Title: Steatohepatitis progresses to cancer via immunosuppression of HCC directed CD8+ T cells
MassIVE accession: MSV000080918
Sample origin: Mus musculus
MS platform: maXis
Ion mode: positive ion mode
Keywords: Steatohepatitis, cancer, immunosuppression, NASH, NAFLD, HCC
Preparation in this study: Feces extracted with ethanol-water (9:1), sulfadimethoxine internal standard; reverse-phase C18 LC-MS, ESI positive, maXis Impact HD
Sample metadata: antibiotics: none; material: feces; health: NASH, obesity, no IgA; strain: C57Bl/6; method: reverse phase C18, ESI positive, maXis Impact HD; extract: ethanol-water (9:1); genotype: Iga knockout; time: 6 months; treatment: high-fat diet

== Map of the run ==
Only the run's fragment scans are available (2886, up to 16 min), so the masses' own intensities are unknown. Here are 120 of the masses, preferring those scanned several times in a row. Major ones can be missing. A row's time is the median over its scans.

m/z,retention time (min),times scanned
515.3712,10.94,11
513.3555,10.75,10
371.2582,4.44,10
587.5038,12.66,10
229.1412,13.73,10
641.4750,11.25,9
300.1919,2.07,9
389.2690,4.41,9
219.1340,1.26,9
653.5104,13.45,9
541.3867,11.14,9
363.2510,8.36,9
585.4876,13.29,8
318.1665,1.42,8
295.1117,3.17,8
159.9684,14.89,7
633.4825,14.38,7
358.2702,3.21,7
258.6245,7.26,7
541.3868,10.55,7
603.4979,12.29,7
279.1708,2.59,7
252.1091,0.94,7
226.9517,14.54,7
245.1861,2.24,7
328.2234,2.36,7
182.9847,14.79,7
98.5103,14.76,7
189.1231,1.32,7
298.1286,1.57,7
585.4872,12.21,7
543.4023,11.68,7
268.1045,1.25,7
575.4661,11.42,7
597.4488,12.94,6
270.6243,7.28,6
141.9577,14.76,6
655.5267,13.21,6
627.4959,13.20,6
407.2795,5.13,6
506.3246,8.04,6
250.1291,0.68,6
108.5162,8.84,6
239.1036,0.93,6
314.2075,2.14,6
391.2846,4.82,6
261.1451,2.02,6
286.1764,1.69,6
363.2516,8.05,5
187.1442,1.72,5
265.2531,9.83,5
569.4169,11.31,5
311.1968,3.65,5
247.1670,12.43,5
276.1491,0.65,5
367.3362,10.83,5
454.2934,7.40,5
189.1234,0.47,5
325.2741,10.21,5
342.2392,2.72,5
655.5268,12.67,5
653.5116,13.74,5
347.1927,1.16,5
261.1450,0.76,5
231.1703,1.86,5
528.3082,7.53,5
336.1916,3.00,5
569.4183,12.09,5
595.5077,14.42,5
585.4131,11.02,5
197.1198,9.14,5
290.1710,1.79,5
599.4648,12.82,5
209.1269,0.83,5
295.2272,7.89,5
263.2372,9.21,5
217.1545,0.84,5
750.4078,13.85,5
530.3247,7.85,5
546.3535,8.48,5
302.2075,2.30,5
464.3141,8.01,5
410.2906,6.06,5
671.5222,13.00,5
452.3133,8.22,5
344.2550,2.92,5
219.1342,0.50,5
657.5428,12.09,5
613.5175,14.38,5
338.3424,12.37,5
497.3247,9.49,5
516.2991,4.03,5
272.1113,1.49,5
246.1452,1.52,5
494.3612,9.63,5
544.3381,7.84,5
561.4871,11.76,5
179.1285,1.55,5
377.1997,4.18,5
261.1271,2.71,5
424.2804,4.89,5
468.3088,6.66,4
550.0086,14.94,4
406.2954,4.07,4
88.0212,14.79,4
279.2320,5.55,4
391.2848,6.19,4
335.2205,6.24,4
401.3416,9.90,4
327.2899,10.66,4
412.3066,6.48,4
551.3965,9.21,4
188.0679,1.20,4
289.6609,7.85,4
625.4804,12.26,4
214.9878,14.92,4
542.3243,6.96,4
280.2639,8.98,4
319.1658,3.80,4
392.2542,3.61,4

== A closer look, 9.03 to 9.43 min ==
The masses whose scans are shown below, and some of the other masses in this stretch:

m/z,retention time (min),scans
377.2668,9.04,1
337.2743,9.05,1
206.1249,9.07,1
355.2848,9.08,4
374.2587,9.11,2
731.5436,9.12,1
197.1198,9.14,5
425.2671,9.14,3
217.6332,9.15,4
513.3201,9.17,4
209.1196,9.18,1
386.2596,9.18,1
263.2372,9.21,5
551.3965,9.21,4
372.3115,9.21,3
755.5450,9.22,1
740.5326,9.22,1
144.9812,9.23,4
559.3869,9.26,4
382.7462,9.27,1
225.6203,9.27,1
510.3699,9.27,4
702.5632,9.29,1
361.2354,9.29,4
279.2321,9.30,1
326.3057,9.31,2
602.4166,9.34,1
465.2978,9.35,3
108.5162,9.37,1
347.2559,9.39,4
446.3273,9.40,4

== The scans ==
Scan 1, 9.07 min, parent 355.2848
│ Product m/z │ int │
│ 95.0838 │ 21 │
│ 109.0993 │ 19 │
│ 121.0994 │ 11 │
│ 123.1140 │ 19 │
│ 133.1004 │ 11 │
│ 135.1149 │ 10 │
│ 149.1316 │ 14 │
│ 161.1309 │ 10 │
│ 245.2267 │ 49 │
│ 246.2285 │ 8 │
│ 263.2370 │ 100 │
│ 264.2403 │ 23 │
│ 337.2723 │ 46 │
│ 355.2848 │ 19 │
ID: Mass differences fit H2O to 337.2723. The ion is C21H39O4+. A better scan would help confirm this.

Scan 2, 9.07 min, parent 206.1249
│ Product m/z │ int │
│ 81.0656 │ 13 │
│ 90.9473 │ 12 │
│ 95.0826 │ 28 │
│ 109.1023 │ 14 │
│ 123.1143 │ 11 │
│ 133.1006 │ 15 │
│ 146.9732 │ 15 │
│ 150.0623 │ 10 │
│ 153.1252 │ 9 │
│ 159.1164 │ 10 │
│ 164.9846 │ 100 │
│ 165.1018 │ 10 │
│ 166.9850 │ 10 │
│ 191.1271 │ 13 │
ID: No formula scored well. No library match.

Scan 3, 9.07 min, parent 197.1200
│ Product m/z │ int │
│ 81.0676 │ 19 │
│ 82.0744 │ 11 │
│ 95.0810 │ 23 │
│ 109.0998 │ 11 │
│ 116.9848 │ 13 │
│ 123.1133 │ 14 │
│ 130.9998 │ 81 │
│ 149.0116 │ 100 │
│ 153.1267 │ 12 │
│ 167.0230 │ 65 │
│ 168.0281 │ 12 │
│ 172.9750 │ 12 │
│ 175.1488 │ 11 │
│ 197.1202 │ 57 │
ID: No formula scored well. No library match.

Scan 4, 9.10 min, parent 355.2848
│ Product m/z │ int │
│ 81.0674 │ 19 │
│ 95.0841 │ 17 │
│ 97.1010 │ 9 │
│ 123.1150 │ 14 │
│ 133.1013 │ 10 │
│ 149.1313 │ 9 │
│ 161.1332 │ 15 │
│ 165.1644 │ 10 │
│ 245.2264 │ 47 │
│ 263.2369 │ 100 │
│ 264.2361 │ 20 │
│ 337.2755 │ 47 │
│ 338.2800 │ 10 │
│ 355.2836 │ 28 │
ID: The ion is C21H39O4+. A better scan would help confirm this.

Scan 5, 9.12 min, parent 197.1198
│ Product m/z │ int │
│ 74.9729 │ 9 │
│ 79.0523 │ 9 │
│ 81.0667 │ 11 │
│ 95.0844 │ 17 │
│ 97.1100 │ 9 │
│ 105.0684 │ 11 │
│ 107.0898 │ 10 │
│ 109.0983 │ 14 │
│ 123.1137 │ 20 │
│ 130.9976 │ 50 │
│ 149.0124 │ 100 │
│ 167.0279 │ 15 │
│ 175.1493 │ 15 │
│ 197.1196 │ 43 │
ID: No formula scored well. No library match.

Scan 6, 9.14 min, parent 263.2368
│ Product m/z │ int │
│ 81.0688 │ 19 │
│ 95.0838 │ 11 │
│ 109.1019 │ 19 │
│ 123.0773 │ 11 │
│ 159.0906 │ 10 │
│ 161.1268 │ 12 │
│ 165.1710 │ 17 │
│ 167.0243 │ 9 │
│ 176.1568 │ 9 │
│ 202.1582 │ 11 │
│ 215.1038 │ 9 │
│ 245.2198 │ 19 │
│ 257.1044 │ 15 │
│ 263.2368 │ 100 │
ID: Tentative composition C18H31O+.

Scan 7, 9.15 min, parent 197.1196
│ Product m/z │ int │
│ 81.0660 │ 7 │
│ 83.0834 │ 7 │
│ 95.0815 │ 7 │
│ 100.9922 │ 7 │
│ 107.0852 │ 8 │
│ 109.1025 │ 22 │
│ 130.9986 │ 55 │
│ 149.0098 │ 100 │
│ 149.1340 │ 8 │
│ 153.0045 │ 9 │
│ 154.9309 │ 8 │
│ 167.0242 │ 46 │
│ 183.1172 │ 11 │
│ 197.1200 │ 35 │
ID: No formula scored well. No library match.

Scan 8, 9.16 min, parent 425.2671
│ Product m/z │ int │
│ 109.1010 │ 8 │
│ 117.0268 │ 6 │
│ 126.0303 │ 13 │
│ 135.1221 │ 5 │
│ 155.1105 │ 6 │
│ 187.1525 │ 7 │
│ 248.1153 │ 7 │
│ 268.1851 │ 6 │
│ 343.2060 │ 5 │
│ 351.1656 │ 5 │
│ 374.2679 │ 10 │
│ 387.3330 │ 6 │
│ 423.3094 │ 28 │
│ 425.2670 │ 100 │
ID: Low-mass fragments fit 109.1010 C8H13+. No formula scored well. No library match.

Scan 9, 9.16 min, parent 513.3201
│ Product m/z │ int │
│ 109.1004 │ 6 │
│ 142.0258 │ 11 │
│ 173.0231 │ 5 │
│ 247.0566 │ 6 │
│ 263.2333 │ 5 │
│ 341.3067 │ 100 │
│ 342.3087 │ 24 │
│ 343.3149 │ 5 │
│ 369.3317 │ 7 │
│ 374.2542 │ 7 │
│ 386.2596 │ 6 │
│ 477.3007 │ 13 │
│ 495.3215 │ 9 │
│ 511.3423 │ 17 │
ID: Tentative composition C24H50O9P+. A better scan would help confirm this.

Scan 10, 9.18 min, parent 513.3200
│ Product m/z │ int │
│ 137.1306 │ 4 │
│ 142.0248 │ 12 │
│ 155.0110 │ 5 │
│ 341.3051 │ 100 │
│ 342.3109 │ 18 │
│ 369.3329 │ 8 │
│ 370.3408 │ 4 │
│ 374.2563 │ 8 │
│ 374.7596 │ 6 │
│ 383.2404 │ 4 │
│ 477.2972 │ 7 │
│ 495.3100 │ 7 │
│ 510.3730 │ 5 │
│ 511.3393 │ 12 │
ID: Tentative composition C24H50O9P+. A better scan would help confirm this.

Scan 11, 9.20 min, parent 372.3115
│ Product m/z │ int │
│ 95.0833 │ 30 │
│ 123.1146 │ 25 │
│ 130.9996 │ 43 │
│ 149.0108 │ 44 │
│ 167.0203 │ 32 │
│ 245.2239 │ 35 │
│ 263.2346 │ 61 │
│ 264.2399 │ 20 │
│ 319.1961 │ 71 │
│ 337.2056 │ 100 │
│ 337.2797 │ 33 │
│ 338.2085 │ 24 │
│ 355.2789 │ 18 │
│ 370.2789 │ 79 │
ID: Tentative composition C21H42NO4+. A better scan would help confirm this. Some main peaks are unassigned, so the spectrum may be mixed.

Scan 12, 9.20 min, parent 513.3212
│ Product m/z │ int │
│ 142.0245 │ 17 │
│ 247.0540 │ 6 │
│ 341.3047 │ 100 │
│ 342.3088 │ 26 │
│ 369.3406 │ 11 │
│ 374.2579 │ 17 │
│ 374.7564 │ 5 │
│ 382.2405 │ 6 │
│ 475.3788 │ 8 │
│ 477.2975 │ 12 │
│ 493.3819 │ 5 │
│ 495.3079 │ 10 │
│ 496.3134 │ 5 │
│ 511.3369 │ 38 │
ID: Mass differences fit H2O to 495.3079, 2 H2O to 477.2975. No formula scored well. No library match.

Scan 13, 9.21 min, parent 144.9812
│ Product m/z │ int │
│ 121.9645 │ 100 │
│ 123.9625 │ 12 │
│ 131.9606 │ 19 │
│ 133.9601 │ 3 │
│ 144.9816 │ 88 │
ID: Likely inorganic or metal-containing ion. (p = 0.80)

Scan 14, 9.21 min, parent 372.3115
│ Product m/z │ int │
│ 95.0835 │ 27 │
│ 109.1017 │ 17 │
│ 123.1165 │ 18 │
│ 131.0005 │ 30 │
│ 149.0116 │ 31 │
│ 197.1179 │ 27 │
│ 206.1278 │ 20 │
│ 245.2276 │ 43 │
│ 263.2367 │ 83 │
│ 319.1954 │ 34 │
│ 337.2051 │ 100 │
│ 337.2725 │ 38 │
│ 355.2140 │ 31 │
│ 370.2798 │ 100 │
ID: Mass differences fit H2O + NH3 to 337.2725. Tentative composition C21H42NO4+. A better scan would help confirm this. Some main peaks are unassigned, so the spectrum may be mixed.

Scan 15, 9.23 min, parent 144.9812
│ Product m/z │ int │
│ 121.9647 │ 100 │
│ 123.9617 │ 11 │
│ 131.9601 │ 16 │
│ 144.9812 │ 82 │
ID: Likely inorganic or metal-containing ion. (p = 0.80)

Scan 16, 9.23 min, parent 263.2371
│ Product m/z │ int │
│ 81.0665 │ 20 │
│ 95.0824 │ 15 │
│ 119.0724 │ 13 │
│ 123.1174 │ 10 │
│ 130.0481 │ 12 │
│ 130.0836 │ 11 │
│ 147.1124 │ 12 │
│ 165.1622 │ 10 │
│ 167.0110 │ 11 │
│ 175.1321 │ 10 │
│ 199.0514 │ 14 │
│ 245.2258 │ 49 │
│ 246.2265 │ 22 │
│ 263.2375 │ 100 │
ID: Mass differences fit H2O to 245.2258. No formula scored well. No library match.

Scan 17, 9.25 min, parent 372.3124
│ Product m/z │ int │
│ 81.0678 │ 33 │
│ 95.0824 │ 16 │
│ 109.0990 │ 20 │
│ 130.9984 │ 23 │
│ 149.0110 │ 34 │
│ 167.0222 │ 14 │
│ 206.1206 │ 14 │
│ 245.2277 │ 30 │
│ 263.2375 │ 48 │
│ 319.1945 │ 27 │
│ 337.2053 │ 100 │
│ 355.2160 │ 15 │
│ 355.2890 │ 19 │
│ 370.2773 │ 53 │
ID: Tentative composition C21H42NO4+. A better scan would help confirm this. Some main peaks are unassigned, so the spectrum may be mixed.

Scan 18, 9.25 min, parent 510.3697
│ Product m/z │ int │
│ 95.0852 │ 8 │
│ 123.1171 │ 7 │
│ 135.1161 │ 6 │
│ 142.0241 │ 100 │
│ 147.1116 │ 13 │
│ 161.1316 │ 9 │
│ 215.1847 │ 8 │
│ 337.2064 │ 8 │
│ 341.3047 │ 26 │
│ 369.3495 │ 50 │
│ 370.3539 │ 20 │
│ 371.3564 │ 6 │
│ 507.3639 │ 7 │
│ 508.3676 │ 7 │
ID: The ion is C29H53NO4P+. A better scan would help confirm this. Some main peaks are unassigned, so the spectrum may be mixed.

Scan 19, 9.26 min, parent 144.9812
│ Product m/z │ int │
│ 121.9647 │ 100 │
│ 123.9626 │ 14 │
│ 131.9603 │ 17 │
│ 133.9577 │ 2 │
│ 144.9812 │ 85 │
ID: Likely inorganic or metal-containing ion. (p = 0.80)

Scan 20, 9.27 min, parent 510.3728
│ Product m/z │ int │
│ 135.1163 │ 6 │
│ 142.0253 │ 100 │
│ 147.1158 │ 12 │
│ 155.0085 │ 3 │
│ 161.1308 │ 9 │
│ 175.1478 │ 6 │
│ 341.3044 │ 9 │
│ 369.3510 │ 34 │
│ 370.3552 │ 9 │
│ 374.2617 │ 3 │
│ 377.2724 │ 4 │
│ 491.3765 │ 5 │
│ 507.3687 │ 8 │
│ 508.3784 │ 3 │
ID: Mass differences fit C2H8NO4P to 369.3510. Assigned ions: 161.1308 C12H17+, 147.1158 C11H15+, 142.0253 C2H9NO4P+, 135.1163 C10H15+. Likely CC(C)CCCC(C)C1CCC2C3CC=C4CC(OP(=O)(O)OCCN)CCC4(C)C3CCC12C or a close isomer (C29H52NO4P, [M+H]+). (p = 0.74). Likely class: Steroids and steroid derivatives.
Chance of each structure for C29H52NO4P [M+H]+: CC(C)CCCC(C)C1CCC2C3CC=C4CC(OP(=O)(O)OCCN)CCC4(C)C3CCC12C: 0.34; something else: 0.66

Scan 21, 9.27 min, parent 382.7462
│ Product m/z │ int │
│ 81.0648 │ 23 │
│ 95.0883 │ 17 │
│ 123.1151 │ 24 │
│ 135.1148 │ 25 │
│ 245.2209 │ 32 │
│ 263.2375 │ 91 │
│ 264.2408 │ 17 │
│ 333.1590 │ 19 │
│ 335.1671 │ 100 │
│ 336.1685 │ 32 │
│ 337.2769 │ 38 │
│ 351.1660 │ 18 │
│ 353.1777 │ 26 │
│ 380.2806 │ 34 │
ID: No formula scored well. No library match.

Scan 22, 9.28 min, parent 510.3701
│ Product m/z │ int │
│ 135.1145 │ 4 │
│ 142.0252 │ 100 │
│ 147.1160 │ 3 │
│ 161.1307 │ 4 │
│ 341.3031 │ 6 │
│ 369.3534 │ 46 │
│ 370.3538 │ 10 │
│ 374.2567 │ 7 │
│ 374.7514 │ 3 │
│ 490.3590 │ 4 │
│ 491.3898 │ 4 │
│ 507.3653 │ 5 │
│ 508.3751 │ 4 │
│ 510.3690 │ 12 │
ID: Tentatively CC(C)CCCC(C)C1CCC2C3CC=C4CC(OP(=O)(O)OCCN)CCC4(C)C3CCC12C or a related isomer (C29H52NO4P, [M+H]+). A better scan would help confirm this. (p = 0.69).
Chance of each structure for C29H52NO4P [M+H]+: CC(C)CCCC(C)C1CCC2C3CC=C4CC(OP(=O)(O)OCCN)CCC4(C)C3CCC12C: 0.39; something else: 0.61

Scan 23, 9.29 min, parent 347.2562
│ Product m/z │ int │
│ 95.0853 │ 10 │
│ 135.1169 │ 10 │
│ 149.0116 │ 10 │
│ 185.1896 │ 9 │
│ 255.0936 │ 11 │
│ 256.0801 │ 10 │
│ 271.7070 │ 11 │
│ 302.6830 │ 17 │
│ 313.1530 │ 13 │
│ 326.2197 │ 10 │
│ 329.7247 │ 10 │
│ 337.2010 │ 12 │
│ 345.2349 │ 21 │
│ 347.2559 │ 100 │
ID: Tentative composition C20H36NaO3+. This ion alone may not settle the call.

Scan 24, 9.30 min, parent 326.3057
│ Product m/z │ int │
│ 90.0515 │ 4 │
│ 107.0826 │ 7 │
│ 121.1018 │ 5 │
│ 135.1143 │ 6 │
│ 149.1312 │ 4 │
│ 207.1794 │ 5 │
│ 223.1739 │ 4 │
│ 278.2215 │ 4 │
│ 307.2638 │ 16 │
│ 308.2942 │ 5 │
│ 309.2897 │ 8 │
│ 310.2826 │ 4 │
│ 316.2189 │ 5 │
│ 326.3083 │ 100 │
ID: Mass differences fit H2O to 308.2942. No formula scored well. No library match.

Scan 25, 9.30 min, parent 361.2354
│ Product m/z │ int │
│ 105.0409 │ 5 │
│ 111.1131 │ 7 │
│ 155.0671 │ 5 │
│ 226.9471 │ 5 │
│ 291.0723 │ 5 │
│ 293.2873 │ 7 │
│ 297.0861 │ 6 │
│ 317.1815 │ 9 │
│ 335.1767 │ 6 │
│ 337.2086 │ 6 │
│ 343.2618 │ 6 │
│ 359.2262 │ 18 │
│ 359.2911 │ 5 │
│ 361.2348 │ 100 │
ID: Tentative composition C20H34NaO4+. A better scan would help confirm this.

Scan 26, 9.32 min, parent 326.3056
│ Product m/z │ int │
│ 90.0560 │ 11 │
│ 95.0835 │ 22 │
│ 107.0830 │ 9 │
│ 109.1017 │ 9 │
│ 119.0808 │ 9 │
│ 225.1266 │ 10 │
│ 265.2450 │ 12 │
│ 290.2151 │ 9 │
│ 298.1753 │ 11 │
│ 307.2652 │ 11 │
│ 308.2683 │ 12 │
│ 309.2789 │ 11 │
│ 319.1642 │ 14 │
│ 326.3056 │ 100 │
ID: Tentative composition C20H40NO2+.

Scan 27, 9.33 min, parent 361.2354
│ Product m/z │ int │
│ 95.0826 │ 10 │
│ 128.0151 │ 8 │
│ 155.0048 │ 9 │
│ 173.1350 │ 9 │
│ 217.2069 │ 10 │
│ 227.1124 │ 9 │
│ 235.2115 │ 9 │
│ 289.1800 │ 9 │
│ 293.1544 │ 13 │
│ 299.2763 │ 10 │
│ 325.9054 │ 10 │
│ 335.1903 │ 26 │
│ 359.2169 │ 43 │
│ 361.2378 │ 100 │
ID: No formula scored well. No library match.

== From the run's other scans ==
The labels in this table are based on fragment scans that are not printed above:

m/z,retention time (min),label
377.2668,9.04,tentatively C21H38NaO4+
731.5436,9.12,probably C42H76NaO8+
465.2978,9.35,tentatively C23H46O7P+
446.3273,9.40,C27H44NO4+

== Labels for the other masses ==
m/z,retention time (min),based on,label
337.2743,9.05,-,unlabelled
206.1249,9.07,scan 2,unlabelled
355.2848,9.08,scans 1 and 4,probably C21H39O4+
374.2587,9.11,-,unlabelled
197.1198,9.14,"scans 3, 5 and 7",unlabelled
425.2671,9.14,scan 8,unlabelled
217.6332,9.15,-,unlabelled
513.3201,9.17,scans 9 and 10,tentatively C24H50O9P+
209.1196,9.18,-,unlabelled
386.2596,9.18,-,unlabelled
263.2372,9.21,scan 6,tentatively C18H31O+
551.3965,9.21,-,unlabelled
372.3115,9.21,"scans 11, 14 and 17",tentatively C21H42NO4+ (the spectrum may be mixed)
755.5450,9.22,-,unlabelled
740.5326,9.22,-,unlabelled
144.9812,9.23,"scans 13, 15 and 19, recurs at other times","probably an inorganic or metal-containing ion (perhaps background, or a peak's tail)"
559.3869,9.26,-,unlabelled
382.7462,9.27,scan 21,unlabelled
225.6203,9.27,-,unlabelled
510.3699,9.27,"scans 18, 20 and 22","likely CC(C)CCCC(C)C1CCC2C3CC=C4CC(OP(=O)(O)OCCN)CCC4(C)C3CCC12C or an isomer, C29H52NO4P [M+H]+"
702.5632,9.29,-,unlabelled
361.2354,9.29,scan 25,tentatively C20H34NaO4+
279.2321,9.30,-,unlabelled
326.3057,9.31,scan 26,tentatively C20H40NO2+
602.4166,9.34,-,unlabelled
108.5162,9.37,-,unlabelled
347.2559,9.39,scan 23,tentatively C20H36NaO3+